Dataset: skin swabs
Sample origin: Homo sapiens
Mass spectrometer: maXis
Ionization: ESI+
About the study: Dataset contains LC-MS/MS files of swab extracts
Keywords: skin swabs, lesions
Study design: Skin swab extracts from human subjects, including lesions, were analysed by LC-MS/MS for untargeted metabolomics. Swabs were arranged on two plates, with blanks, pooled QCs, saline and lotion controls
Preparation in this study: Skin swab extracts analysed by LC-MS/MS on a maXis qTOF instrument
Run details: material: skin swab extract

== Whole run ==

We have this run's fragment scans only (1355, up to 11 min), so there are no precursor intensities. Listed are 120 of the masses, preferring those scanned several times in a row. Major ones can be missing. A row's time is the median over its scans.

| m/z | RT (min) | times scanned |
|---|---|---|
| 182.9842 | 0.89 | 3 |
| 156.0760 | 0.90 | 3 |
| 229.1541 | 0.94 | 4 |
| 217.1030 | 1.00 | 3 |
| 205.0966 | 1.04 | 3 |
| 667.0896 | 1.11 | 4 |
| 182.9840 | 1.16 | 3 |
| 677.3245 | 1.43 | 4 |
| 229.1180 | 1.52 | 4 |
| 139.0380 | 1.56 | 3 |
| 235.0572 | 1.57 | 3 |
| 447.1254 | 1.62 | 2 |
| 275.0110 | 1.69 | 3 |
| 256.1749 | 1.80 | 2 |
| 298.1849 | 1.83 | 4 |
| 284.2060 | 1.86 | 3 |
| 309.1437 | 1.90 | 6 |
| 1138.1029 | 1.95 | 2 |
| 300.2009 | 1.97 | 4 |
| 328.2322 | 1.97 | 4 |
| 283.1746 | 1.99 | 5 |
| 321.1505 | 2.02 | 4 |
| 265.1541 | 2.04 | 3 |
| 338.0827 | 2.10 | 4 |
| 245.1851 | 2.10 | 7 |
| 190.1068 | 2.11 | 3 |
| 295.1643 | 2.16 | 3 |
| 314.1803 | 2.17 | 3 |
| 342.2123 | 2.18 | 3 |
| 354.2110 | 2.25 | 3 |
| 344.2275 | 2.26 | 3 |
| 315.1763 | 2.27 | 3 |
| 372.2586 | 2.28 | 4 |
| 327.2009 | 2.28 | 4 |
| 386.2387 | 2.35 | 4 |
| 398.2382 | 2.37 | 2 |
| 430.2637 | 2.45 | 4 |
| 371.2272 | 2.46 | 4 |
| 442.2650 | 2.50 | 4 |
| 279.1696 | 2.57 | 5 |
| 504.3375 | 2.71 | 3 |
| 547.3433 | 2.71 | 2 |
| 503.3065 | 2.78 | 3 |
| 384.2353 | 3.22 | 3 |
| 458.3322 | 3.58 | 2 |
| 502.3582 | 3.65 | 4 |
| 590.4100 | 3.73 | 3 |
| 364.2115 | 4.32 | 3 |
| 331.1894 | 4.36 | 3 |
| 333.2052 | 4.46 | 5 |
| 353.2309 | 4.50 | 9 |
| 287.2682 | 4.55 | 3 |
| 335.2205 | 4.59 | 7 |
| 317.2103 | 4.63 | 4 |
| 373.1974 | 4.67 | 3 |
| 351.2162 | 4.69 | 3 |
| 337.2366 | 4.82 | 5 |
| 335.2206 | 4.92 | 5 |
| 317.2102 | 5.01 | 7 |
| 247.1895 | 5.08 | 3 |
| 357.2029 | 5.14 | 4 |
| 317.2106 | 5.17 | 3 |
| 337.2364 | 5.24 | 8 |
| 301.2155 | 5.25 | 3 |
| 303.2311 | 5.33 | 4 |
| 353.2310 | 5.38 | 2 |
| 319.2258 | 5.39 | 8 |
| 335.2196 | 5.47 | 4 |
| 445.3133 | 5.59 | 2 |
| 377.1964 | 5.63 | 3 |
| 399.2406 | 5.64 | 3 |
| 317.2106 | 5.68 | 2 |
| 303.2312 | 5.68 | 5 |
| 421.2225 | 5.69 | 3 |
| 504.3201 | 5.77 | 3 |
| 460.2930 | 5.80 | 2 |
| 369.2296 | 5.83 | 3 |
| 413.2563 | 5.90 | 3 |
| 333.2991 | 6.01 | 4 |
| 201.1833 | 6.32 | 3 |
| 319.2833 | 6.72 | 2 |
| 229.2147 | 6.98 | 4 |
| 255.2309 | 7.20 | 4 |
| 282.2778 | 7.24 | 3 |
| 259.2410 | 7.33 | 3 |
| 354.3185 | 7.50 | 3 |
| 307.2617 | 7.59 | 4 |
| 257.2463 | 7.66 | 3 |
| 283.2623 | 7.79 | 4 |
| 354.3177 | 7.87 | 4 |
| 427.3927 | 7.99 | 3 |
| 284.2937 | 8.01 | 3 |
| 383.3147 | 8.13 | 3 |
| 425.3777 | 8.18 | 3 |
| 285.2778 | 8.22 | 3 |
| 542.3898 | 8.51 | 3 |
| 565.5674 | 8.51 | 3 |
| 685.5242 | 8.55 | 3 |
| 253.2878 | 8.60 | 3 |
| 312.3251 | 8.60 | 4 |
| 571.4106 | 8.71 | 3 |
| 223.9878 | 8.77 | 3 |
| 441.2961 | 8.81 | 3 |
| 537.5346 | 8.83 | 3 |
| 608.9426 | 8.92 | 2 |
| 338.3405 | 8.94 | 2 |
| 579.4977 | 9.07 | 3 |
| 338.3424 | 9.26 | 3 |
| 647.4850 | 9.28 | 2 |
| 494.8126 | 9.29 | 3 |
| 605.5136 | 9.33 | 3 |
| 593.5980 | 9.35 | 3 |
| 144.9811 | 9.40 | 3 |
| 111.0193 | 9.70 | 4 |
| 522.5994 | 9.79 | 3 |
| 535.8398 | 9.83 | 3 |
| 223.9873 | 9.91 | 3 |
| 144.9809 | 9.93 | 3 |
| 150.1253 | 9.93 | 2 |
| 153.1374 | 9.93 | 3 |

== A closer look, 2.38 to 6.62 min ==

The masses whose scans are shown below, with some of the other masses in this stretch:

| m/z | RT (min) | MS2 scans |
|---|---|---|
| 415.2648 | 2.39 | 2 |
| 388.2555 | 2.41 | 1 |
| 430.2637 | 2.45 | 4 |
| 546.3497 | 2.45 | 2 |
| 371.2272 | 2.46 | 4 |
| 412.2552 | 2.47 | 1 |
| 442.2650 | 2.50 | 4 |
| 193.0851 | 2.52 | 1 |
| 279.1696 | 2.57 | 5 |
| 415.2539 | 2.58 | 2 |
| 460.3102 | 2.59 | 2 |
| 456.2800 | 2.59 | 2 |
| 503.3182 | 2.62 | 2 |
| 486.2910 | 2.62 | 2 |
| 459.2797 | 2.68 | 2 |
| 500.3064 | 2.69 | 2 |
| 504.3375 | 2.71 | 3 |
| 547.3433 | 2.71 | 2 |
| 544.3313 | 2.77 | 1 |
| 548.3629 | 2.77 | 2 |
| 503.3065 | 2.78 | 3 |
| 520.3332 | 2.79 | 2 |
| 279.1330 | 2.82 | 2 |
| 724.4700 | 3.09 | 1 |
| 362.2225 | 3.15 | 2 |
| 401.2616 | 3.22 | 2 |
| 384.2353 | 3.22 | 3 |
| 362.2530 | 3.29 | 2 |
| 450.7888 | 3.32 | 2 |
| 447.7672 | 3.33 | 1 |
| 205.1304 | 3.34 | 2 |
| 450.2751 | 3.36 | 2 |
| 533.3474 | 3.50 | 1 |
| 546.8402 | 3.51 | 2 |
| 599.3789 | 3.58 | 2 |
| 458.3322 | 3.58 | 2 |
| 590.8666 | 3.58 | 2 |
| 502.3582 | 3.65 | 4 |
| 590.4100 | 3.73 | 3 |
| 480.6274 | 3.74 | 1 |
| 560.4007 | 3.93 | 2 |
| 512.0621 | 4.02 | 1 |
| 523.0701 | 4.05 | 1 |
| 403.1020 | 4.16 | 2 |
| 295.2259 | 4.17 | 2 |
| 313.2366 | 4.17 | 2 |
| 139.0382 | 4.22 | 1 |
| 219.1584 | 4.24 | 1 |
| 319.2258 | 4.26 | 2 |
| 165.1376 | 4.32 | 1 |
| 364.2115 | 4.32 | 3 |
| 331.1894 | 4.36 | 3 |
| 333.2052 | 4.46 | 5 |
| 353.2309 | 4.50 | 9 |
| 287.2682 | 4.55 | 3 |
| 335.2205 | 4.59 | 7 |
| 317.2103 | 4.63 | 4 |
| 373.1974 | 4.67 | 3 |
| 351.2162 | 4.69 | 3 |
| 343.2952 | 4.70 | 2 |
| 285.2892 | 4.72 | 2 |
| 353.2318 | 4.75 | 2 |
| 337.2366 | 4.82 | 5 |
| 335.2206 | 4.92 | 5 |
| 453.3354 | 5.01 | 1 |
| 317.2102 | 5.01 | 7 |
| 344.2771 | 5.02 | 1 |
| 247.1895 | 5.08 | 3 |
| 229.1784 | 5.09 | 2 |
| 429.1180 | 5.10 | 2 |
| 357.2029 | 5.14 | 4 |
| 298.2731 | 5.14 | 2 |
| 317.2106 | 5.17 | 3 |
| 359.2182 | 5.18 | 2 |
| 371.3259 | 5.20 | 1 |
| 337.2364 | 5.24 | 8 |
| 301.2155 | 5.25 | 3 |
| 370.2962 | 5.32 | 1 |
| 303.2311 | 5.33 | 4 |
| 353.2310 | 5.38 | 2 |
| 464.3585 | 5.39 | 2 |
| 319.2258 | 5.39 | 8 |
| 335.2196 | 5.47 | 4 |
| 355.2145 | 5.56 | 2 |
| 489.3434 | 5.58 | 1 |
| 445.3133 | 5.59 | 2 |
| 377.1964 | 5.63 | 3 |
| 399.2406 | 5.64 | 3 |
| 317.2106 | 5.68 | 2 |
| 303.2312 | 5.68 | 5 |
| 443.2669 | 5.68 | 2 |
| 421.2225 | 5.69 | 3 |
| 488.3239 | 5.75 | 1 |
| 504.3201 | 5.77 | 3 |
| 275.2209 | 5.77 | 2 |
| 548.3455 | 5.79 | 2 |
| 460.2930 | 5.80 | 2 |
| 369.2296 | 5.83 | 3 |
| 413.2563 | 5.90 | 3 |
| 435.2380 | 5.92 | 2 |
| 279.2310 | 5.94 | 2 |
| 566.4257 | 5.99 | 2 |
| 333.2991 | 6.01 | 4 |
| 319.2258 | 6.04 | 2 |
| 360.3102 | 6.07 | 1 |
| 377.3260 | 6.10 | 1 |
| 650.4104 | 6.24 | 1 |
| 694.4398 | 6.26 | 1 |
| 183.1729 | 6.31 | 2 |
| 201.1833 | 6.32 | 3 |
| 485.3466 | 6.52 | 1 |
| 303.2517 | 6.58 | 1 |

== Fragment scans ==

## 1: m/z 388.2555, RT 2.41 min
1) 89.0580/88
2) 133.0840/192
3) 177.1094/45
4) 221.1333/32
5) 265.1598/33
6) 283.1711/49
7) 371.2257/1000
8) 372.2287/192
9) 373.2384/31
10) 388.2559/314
Likely Octaethylene glycol, OCCOCCOCCOCCOCCOCCOCCOCCO (C16H34O9, [M+NH4]+). Likely class: Organooxygen compounds. A better scan would help confirm this.
Assigned peaks: 89.0580 C4H9O2+ (*CCOCCO); 133.0840 C6H13O3+ (*CCOCCOCCO); 371.2257 C16H35O9+; 388.2559 precursor
Candidates for C16H34O9 [M+NH4]+, with the chance of each: 82% Octaethylene glycol, OCCOCCOCCOCCOCCOCCOCCOCCO; 18% something else

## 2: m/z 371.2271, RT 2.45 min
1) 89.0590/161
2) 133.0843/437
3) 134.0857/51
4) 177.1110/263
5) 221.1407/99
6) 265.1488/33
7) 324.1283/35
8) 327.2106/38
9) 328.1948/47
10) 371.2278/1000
Comes out with scan 1, and together they fit one molecule, C16H34O9, as [M+NH4]+ there and [M+H]+ here. The ion is then C16H35O9+.
Assigned peaks: 89.0590 C4H9O2+; 133.0843 C6H13O3+; 177.1110 C8H17O4+; 221.1407 C10H21O5+; 371.2278 precursor

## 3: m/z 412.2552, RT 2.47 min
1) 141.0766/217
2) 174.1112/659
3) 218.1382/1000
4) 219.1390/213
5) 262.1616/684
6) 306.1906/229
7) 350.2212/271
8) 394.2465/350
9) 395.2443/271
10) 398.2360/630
Composition C18H38NO9+; not identified further. Another ion of the same compound would help confirm this.
Assigned peaks: 174.1112 C8H16NO3+; 218.1382 C10H20NO4+; 262.1616 C12H24NO5+; 306.1906 C14H28NO6+; 394.2465 C18H36NO8+; 398.2360 C17H36NO9+

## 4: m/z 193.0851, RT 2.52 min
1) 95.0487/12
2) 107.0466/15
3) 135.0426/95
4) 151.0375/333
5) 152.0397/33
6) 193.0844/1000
Composition C11H13O3+; not identified further.
Assigned peaks: 135.0426 C8H7O2+; 151.0375 C8H7O3+; 193.0844 precursor

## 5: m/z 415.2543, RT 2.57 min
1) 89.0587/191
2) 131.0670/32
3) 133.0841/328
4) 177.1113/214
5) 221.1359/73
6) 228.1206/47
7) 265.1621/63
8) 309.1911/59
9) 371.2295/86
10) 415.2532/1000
Tentative: Nonaethylene glycol (C18H38O10, [M+H]+), C(COCCO)OCCOCCOCCOCCOCCOCCOCCO, or a close isomer.
Assigned peaks: 89.0587 C4H9O2+; 133.0841 C6H13O3+; 177.1113 C8H17O4+; 221.1359 C10H21O5+; 265.1621 C12H25O6+; 309.1911 C14H29O7+; 371.2295 C16H35O9+; 415.2532 precursor

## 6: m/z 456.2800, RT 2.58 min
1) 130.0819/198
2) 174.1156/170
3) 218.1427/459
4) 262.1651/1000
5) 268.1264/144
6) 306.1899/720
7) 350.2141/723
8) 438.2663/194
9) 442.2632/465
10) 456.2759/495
Composition C20H42NO10+; not identified further. Another ion of the same compound would help confirm this.
Assigned peaks: 262.1651 C12H24NO5+; 306.1899 C14H28NO6+; 350.2141 C16H32NO7+; 438.2663 C20H40NO9+; 442.2632 C19H40NO10+; 456.2759 precursor

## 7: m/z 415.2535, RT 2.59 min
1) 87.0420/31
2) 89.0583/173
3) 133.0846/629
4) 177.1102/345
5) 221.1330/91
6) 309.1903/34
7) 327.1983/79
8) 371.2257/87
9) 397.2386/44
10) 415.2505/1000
C18H38O10, seen as [M+H]+. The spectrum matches Nonaethylene glycol, OCCOCCOCCOCCOCCOCCOCCOCCOCCO (MSI level 2). No standard was run, so an isomer is possible.
Assigned peaks: 89.0583 C4H9O2+ (*CCOCCO); 133.0846 C6H13O3+ (*CCOCCOCCO); 177.1102 C8H17O4+ (*CCOCCOCCOCCO); 309.1903 C14H29O7+ (*CCOCCOCCOCCOCCOCCOCCO); 327.1983 C14H31O8+ (*OCCOCCOCCOCCOCCOCCOCCO); 371.2257 C16H35O9+; 397.2386 C18H37O9+; 415.2505 precursor

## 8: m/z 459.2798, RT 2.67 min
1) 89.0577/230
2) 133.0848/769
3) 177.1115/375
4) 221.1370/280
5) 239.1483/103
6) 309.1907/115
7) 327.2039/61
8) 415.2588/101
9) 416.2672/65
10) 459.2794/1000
Composition C20H43O11+; not identified further.
Assigned peaks: 89.0577 C4H9O2+; 133.0848 C6H13O3+; 177.1115 C8H17O4+; 221.1370 C10H21O5+; 239.1483 C10H23O6+; 309.1907 C14H29O7+; 327.2039 C14H31O8+; 459.2794 precursor

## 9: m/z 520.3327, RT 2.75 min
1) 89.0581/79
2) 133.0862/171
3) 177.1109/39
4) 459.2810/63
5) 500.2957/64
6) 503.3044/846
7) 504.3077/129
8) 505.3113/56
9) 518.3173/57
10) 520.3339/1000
Likely undecaethylene glycol, OCCOCCOCCOCCOCCOCCOCCOCCOCCOCCOCCO (C22H46O12, [M+NH4]+). Likely class: Organooxygen compounds.
Assigned peaks: 89.0581 C4H9O2+ (*CCOCCO); 133.0862 C6H13O3+ (*CCOCCOCCO); 177.1109 C8H17O4+ (*CCOCCOCCOCCO); 459.2810 C20H43O11+ (*OCCOCCOCCOCCOCCOCCOCCOCCOCCOCCO); 503.3044 C22H47O12+; 520.3339 precursor
Candidates for C22H46O12 [M+NH4]+, with the chance of each: 81% undecaethylene glycol, OCCOCCOCCOCCOCCOCCOCCOCCOCCOCCOCCO; 19% something else

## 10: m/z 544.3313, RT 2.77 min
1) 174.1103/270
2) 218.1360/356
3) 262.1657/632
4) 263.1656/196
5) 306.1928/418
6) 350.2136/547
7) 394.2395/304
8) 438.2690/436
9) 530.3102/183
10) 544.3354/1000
Composition C24H50NO12+; not identified further. Another ion of the same compound would help confirm this.
Assigned peaks: 174.1103 C8H16NO3+; 218.1360 C10H20NO4+; 262.1657 C12H24NO5+; 263.1656 C16H23O3+; 306.1928 C14H28NO6+; 350.2136 C16H32NO7+; 394.2395 C18H36NO8+; 438.2690 C20H40NO9+; 530.3102 C23H48NO12+; 544.3354 precursor

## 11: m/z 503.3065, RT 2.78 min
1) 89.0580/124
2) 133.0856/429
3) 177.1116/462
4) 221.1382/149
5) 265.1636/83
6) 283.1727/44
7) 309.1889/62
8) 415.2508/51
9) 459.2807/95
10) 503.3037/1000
Appears at about the same time as scan 9, and together they fit one molecule, C22H46O12, as [M+NH4]+ there and [M+H]+ here. So this ion is probably C22H47O12+.
Assigned peaks: 89.0580 C4H9O2+; 133.0856 C6H13O3+; 177.1116 C8H17O4+; 221.1382 C10H21O5+; 265.1636 C12H25O6+; 283.1727 C12H27O7+; 309.1889 C14H29O7+; 415.2508 C18H39O10+; 459.2807 C20H43O11+; 503.3037 precursor

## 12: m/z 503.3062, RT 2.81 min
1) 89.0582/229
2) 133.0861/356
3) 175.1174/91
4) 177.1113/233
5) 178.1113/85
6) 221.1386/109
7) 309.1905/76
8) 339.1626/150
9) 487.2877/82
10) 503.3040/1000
Elutes with scan 9, and together they fit one molecule, C22H46O12, as [M+NH4]+ there and [M+H]+ here. The ion is then C22H47O12+.
Assigned peaks: 89.0582 C4H9O2+; 133.0861 C6H13O3+; 177.1113 C8H17O4+; 221.1386 C10H21O5+; 309.1905 C14H29O7+; 503.3040 precursor

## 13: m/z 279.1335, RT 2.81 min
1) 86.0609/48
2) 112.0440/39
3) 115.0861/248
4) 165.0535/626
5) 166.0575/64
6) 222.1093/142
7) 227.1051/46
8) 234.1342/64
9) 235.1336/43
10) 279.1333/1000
Composition C14H19N2O4+; not identified further. Another ion of the same compound would help confirm this.
Assigned peaks: 86.0609 C4H8NO+; 115.0861 C5H11N2O+; 165.0535 C9H9O3+; 279.1333 precursor

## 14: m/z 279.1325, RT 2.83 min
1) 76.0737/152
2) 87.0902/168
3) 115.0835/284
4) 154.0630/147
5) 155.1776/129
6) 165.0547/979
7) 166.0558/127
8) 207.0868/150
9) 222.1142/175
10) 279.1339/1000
Composition C14H19N2O4+; not identified further. Another ion of the same compound would help confirm this.
Assigned peaks: 76.0737 C3H10NO+; 87.0902 C4H11N2+; 165.0547 C9H9O3+; 222.1142 C12H16NO3+; 279.1339 precursor

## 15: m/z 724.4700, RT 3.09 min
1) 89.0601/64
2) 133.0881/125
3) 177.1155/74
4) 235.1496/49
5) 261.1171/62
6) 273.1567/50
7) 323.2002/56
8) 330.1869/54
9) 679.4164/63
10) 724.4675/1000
Mass differences fit C2H7N to 679.4164. Small ions: 89.0601 C4H9O2+. Often a marker: 89.0601 (polyethylene glycol unit); isomers are possible.

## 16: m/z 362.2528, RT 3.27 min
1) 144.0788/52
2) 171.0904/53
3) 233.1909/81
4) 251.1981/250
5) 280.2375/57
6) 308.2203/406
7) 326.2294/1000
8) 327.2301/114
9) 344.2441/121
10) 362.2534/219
Ion C18H36NO6+, likely [M+H]+ of C18H35NO6; structure open.
Assigned peaks: 144.0788 C10H10N+; 233.1909 C16H25O+; 251.1981 C16H27O2+; 308.2203 C18H30NO3+; 326.2294 C18H32NO4+; 344.2441 C18H34NO5+; 362.2534 precursor
Candidates for C18H35NO6 [M+H]+, with the chance of each: 17% O=C(O)CNC(=O)CCCCCCCC(O)C(O)CCCCCCO (in silico); 83% something else

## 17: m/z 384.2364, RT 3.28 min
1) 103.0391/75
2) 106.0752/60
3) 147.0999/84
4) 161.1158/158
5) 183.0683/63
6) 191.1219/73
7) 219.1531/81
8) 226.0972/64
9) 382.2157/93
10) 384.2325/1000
Comes out with scan 16, and together they fit one molecule, C18H35NO6, as [M+H]+ there and [M+Na]+ here. That would make the ion C18H35NNaO6+.
Assigned peaks: 103.0391 C4H7O3+; 147.0999 C7H15O3+; 161.1158 C8H17O3+; 384.2325 precursor

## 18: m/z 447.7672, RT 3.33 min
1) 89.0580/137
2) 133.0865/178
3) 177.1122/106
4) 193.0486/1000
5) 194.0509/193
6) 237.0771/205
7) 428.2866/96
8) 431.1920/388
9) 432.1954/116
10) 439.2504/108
Small ions: 89.0580 C4H9O2+.

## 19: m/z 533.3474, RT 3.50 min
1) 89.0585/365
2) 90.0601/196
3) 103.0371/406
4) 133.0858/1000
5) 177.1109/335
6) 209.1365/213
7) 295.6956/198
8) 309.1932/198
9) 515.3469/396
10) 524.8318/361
Small ions: 103.0371 C4H7O3+, 89.0585 C4H9O2+. Often a marker: 89.0585 (polyethylene glycol unit); isomers are possible.

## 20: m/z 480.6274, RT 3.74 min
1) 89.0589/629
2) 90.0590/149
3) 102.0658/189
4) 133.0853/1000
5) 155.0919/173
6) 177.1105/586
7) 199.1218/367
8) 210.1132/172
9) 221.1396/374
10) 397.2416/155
Small ions: 89.0589 C4H9O2+. Often a marker: 89.0589 (polyethylene glycol unit); isomers are possible.

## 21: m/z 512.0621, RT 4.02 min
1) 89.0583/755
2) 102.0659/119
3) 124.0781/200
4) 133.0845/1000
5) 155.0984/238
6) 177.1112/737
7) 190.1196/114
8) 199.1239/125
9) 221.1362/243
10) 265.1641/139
Small ions: 89.0583 C4H9O2+. Often a marker: 89.0583 (polyethylene glycol unit); isomers are possible.

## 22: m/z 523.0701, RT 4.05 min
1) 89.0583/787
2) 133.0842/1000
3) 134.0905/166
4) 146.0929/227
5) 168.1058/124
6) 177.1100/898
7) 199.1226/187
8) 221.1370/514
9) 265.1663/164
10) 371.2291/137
Small ions: 89.0583 C4H9O2+. Often a marker: 89.0583 (polyethylene glycol unit); isomers are possible.

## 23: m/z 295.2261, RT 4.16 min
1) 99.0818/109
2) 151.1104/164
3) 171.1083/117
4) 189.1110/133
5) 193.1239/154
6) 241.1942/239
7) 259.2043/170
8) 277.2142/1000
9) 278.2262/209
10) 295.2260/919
Composition C18H31O3+; not identified further.
Assigned peaks: 99.0818 C6H11O+; 151.1104 C10H15O+; 193.1239 C12H17O2+; 241.1942 C18H25+; 259.2043 C18H27O+; 277.2142 C18H29O2+; 295.2260 precursor

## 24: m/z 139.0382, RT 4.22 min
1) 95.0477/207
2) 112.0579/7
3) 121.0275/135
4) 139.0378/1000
Composition C7H7O3+; not identified further. Possibly formed in the source.
Assigned peaks: 95.0477 C6H7O+; 121.0275 C7H5O2+; 139.0378 precursor

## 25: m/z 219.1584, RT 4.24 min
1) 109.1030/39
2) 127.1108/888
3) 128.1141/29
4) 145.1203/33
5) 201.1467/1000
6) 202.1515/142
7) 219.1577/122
Composition C11H23O4+; not identified further. Likely class: Glycerolipids.
Assigned peaks: 127.1108 C8H15O+; 201.1467 C11H21O3+; 219.1577 precursor

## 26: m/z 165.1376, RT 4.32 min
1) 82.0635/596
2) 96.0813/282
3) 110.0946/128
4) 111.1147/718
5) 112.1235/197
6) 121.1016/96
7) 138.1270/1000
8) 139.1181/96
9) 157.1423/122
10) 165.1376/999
Ion C10H17N2+, likely [M+H]+ of C10H16N2; structure open.
Assigned peaks: 82.0635 C5H8N+; 96.0813 C6H10N+; 110.0946 C7H12N+; 121.1016 C9H13+; 138.1270 C9H16N+; 165.1376 precursor

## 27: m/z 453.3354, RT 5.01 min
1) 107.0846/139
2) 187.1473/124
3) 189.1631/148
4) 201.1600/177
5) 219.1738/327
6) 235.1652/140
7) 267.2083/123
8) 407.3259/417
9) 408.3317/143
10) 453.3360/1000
Composition C30H45O3+; not identified further.
Assigned peaks: 107.0846 C8H11+; 187.1473 C14H19+; 189.1631 C14H21+; 219.1738 C15H23O+; 267.2083 C20H27+; 407.3259 C29H43O+; 453.3360 precursor

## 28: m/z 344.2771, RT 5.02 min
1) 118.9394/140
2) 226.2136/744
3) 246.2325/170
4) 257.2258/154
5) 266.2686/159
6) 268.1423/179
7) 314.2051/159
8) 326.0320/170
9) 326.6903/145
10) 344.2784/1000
Ranked ion formulas (unconfirmed): C19H38NO4+, score 0.14.

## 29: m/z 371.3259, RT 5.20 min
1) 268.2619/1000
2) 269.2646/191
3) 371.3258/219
Composition C21H43N2O3+; not identified further.
Assigned peaks: 268.2619 C17H34NO+; 371.3258 precursor

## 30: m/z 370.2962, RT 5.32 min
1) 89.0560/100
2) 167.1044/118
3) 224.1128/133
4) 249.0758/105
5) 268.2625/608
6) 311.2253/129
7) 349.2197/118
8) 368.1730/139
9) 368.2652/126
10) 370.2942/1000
Mass differences fit C3H9N to 311.2253. Ranked ion formulas (unconfirmed): C21H40NO4+, score 0.11.

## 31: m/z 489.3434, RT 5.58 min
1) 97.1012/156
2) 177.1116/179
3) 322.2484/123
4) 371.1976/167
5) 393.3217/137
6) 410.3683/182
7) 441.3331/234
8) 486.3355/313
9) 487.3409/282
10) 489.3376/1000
Small ions: 97.1012 C7H13+.

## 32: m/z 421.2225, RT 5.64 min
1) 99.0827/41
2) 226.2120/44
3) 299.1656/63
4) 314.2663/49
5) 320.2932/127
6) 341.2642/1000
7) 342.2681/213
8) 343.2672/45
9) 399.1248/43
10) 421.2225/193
Ion C18H38NaO7S+, likely [M+Na]+ of C18H38O7S; structure open. Likely class: Organic sulfuric acids and derivatives.
Assigned peaks: 341.2642 C18H38NaO4+; 421.2225 precursor
Candidates for C18H38O7S [M+Na]+, with the chance of each: 46% 2-[2-(2-dodecoxyethoxy)ethoxy]ethyl hydrogen sulfate, CCCCCCCCCCCCOCCOCCOCCOS(=O)(=O)O; 54% something else

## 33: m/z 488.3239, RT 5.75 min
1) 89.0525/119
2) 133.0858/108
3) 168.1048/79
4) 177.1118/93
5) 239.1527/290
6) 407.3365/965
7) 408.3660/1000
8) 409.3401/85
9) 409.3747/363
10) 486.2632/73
Mass differences fit SO3 to 408.3660.

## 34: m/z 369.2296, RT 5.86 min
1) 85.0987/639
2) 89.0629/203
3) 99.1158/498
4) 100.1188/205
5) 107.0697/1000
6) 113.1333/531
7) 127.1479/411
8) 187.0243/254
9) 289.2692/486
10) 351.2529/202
Ion C17H37O6S+, likely [M+H]+ of C17H36O6S; structure open. Likely class: Organic sulfuric acids and derivatives.
Assigned peaks: 99.1158 C7H15+; 107.0697 C4H11O3+; 113.1333 C8H17+; 127.1479 C9H19+
Candidates for C17H36O6S [M+H]+, with the chance of each: 27% 2-(2-tridecoxyethoxy)ethyl hydrogen sulfate, CCCCCCCCCCCCCOCCOCCOS(=O)(=O)O; 7% 2-(2-tridecan-2-yloxyethoxy)ethyl hydrogen sulfate, CCCCCCCCCCCC(C)OCCOCCOS(=O)(=O)O; 66% something else

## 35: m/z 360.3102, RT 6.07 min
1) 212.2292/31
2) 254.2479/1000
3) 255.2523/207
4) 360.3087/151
Ion C20H42NO4+, likely [M+H]+ of C20H41NO4; structure open. Likely class: Carboxylic acids and derivatives.
Assigned peaks: 254.2479 C16H32NO+; 360.3087 precursor
Candidates for C20H41NO4 [M+H]+, with the chance of each: 14% CCCCCCCCCCCCN(CCOCCOCCO)C(C)=O (in silico); 86% something else

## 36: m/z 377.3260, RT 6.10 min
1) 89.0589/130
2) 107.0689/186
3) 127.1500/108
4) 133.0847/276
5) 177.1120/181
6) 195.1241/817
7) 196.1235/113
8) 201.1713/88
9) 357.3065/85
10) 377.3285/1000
Ion C21H45O5+, likely [M+H]+ of C21H44O5; structure open.
Assigned peaks: 107.0689 C4H11O3+; 195.1241 C8H19O5+; 377.3285 precursor
Candidates for C21H44O5 [M+H]+, with the chance of each: 38% 2-[2-[2-(2-tridecoxyethoxy)ethoxy]ethoxy]ethanol, CCCCCCCCCCCCCOCCOCCOCCOCCO; 7% 1-[2-[2-[2-(2-pentoxyethoxy)ethoxy]ethoxy]ethoxy]octane, CCCCCCCCOCCOCCOCCOCCOCCCCC; 6% 2-[2-[2-(2-tridecan-6-yloxyethoxy)ethoxy]ethoxy]ethanol, CCCCCCCC(CCCCC)OCCOCCOCCOCCO; 5% 2-[2-[2-(2-tridecan-7-yloxyethoxy)ethoxy]ethoxy]ethanol, CCCCCCC(CCCCCC)OCCOCCOCCOCCO; 5% 2-[2-[2-(2-tridecan-5-yloxyethoxy)ethoxy]ethoxy]ethanol, CCCCCCCCC(CCCC)OCCOCCOCCOCCO; 39% something else

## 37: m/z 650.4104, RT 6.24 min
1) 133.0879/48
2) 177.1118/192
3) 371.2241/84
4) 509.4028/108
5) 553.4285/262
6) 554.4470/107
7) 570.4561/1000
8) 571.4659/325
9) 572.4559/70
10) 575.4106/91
Best ion formula, uncertain: C29H64NO12S+. Another ion of the same compound would help confirm this.

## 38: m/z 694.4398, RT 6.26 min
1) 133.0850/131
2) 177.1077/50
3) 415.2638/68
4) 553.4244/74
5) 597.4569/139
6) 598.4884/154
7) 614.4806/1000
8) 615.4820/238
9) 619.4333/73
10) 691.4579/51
Best ion formula, uncertain: C31H68NO13S+. Another ion of the same compound would help confirm this.

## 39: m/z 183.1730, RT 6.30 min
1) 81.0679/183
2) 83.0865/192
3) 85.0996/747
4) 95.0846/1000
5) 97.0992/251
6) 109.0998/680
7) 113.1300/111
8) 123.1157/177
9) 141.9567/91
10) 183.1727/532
Composition C12H23O+; not identified further.
Assigned peaks: 81.0679 C6H9+; 83.0865 C6H11+; 85.0996 C6H13+; 95.0846 C7H11+; 97.0992 C7H13+; 109.0998 C8H13+; 123.1157 C9H15+; 183.1727 precursor

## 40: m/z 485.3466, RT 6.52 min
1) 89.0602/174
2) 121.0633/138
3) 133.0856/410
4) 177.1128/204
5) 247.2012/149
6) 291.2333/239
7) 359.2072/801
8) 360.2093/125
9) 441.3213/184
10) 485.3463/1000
Ion C27H49O7+, likely [M+H]+ of C27H48O7; structure open. Likely class: Benzene and substituted derivatives.
Assigned peaks: 121.0633 C8H9O+; 291.2333 C19H31O2+; 359.2072 C18H31O7+; 441.3213 C25H45O6+; 485.3463 precursor
Candidates for C27H48O7 [M+H]+, with the chance of each: 26% CCCCCCC(C)(C)c1ccc(OCCOCCOCCOCCOCCOCCO)cc1; 5% CCCCCCCCCc1ccc(OCCOCCOCCOCCOCCOCCO)cc1; 69% something else

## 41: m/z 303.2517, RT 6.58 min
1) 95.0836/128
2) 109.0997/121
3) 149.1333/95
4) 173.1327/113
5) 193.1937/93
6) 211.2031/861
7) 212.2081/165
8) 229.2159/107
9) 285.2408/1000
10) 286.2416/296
[M+H]+ of C17H34O4. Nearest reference: MG 14:0; the fit is partial.
Assigned peaks: 95.0836 C7H11+; 109.0997 C8H13+; 193.1937 C14H25+; 229.2159 C14H29O2+; 285.2408 C17H33O3+

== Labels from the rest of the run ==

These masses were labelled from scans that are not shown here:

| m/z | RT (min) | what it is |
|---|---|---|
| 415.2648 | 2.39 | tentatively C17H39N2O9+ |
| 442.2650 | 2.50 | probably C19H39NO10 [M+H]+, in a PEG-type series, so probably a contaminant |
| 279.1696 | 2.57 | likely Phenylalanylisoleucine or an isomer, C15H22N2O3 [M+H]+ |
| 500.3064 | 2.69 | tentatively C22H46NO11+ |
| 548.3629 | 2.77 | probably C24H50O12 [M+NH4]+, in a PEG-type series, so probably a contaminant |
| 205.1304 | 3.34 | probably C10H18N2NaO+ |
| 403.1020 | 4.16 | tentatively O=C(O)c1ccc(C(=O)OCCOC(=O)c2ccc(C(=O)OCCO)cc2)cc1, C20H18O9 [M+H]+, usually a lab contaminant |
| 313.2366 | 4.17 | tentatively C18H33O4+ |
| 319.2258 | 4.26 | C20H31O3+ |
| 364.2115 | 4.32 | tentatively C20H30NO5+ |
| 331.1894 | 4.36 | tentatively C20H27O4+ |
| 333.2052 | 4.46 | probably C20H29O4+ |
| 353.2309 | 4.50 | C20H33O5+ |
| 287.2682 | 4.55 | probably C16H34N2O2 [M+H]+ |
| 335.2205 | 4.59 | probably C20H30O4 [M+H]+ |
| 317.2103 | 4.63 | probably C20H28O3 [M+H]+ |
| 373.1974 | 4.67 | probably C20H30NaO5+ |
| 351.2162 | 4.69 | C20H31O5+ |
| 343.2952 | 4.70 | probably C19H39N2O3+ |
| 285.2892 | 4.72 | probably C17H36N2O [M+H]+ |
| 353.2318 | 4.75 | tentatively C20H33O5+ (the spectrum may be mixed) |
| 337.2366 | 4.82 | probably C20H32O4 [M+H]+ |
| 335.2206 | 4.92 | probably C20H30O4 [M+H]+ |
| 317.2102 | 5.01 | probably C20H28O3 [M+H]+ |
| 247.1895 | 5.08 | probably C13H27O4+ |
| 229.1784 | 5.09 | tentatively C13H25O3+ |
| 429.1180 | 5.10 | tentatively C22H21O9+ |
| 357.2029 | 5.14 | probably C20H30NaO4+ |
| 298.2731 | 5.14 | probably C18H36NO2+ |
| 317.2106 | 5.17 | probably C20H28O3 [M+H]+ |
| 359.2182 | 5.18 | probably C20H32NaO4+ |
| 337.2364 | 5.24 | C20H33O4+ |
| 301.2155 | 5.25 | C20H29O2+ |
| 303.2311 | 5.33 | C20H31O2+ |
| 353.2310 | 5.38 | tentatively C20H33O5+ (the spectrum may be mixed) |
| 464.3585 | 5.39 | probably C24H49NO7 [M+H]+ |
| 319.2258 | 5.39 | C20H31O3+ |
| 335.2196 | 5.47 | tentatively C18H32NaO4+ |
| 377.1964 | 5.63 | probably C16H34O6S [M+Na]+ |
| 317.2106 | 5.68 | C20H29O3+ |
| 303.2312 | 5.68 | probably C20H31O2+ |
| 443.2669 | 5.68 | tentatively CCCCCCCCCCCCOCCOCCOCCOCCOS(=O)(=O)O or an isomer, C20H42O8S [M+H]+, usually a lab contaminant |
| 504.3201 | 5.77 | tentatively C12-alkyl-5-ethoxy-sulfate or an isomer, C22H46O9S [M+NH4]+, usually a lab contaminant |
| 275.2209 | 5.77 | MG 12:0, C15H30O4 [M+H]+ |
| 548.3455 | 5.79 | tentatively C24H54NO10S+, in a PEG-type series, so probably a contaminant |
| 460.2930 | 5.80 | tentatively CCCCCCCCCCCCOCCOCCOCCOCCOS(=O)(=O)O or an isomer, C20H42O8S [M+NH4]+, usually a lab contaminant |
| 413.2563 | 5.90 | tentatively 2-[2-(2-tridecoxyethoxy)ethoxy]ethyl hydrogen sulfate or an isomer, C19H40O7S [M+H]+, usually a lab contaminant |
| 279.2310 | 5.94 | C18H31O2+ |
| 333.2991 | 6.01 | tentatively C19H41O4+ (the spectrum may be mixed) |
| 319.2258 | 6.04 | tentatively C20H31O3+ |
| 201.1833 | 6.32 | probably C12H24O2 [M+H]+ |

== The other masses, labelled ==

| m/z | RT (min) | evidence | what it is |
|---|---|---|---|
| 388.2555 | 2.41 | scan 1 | likely Octaethylene glycol, C16H34O9 [M+NH4]+, usually a lab contaminant |
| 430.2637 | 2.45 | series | probably an ethoxylated polymer, in a series with steps of C2H4O |
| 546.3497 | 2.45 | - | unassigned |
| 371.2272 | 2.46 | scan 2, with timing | probably [M+H]+ of the molecule that gives 388.2555 (likely Octaethylene glycol), usually a lab contaminant |
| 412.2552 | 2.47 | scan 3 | probably C18H38NO9+ |
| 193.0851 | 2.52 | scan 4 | C11H13O3+ |
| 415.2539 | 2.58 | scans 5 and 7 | putatively Nonaethylene glycol, C18H38O10 [M+H]+, usually a lab contaminant |
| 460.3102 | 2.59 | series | probably an ethoxylated polymer, in a series with steps of C2H4O |
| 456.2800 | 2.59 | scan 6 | probably C20H42NO10+ |
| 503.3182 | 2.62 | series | probably an ethoxylated polymer, in a series with steps of C2H4O |
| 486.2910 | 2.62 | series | probably an ethoxylated polymer, in a series with steps of C2H4O |
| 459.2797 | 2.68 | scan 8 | C20H43O11+, in a PEG-type series, so probably a contaminant |
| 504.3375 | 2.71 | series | probably an ethoxylated polymer, in a series with steps of C2H4O |
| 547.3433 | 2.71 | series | probably an ethoxylated polymer, in a series with steps of C2H4O |
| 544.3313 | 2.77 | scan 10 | probably C24H50NO12+ |
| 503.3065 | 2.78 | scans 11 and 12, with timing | probably [M+H]+ of the molecule that gives 520.3332 (likely undecaethylene glycol), usually a lab contaminant |
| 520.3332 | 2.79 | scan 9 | likely undecaethylene glycol, C22H46O12 [M+NH4]+, usually a lab contaminant |
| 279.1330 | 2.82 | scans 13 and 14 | probably C14H19N2O4+ |
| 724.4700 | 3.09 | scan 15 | unassigned |
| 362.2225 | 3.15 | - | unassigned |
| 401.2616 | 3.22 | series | probably an ethoxylated polymer, in a series with steps of C2H4O |
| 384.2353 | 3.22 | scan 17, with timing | probably [M+Na]+ of the molecule that gives 362.2530 (C18H35NO6) |
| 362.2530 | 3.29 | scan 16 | probably C18H35NO6 [M+H]+ |
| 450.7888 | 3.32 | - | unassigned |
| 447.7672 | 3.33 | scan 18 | unassigned |
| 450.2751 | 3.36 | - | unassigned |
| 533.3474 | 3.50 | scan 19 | unassigned |
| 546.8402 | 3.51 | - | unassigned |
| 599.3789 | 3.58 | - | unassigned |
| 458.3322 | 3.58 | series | probably an ethoxylated polymer, in a series with steps of C2H4O |
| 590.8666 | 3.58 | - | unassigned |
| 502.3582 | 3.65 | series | probably an ethoxylated polymer, in a series with steps of C2H4O |
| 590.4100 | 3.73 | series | probably an ethoxylated polymer, in a series with steps of C2H4O |
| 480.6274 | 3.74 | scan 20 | unassigned |
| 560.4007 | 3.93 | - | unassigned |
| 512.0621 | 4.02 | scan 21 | unassigned |
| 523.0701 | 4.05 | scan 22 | unassigned |
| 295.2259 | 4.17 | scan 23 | C18H31O3+ |
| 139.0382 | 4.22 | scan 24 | C7H7O3+ |
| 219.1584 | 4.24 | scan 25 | C11H23O4+ |
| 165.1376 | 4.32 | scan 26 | probably C10H16N2 [M+H]+ |
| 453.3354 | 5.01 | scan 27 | C30H45O3+ |
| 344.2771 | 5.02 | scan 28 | unassigned |
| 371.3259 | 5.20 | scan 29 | C21H43N2O3+ |
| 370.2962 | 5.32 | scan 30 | unassigned |
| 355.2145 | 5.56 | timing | probably [M+H]+ of the molecule that gives 377.1964 (C16H34O6S) |
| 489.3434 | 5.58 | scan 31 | unassigned |
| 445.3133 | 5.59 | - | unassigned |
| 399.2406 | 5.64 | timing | probably [M+H]+ of the molecule that gives 421.2225 (C18H38O7S) |
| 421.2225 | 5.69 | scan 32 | probably C18H38O7S [M+Na]+ |
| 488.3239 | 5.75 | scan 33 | unassigned |
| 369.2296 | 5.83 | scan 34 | probably C17H36O6S [M+H]+ |
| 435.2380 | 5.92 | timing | probably [M+Na]+ of the molecule that gives 413.2563 (C19H40O7S), usually a lab contaminant |
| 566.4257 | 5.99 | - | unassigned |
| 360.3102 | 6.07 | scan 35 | probably C20H41NO4 [M+H]+ |
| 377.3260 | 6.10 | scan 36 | probably C21H44O5 [M+H]+ |
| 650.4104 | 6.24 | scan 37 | tentatively C29H64NO12S+ |
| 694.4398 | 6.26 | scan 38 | tentatively C31H68NO13S+ |
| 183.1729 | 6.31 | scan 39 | C12H23O+ |
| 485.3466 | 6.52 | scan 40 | probably C27H48O7 [M+H]+ |
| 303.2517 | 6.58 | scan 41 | tentatively MG 14:0 or an isomer, C17H34O4 [M+H]+ |

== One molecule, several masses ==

- At 2.41 min, 2 masses probably come from one molecule, likely Octaethylene glycol (C16H34O9), usually a lab contaminant: 388.2555 [M+NH4]+ and 371.2272 [M+H]+.
- At 2.79 min, 2 masses probably come from one molecule, likely undecaethylene glycol (C22H46O12), usually a lab contaminant: 520.3332 [M+NH4]+ and 503.3065 [M+H]+.
- At 3.29 min, 2 masses probably come from one molecule, C18H35NO6: 362.2530 [M+H]+ and 384.2353 [M+Na]+.
- At 5.63 min, 2 masses probably come from one molecule, C16H34O6S: 377.1964 [M+Na]+ and 355.2145 [M+H]+.
- At 5.69 min, 2 masses probably come from one molecule, C18H38O7S: 421.2225 [M+Na]+ and 399.2406 [M+H]+.
- At 5.90 min, 2 masses probably come from one molecule, tentatively 2-[2-(2-tridecoxyethoxy)ethoxy]ethyl hydrogen sulfate or an isomer (C19H40O7S), usually a lab contaminant: 413.2563 [M+H]+ and 435.2380 [M+Na]+.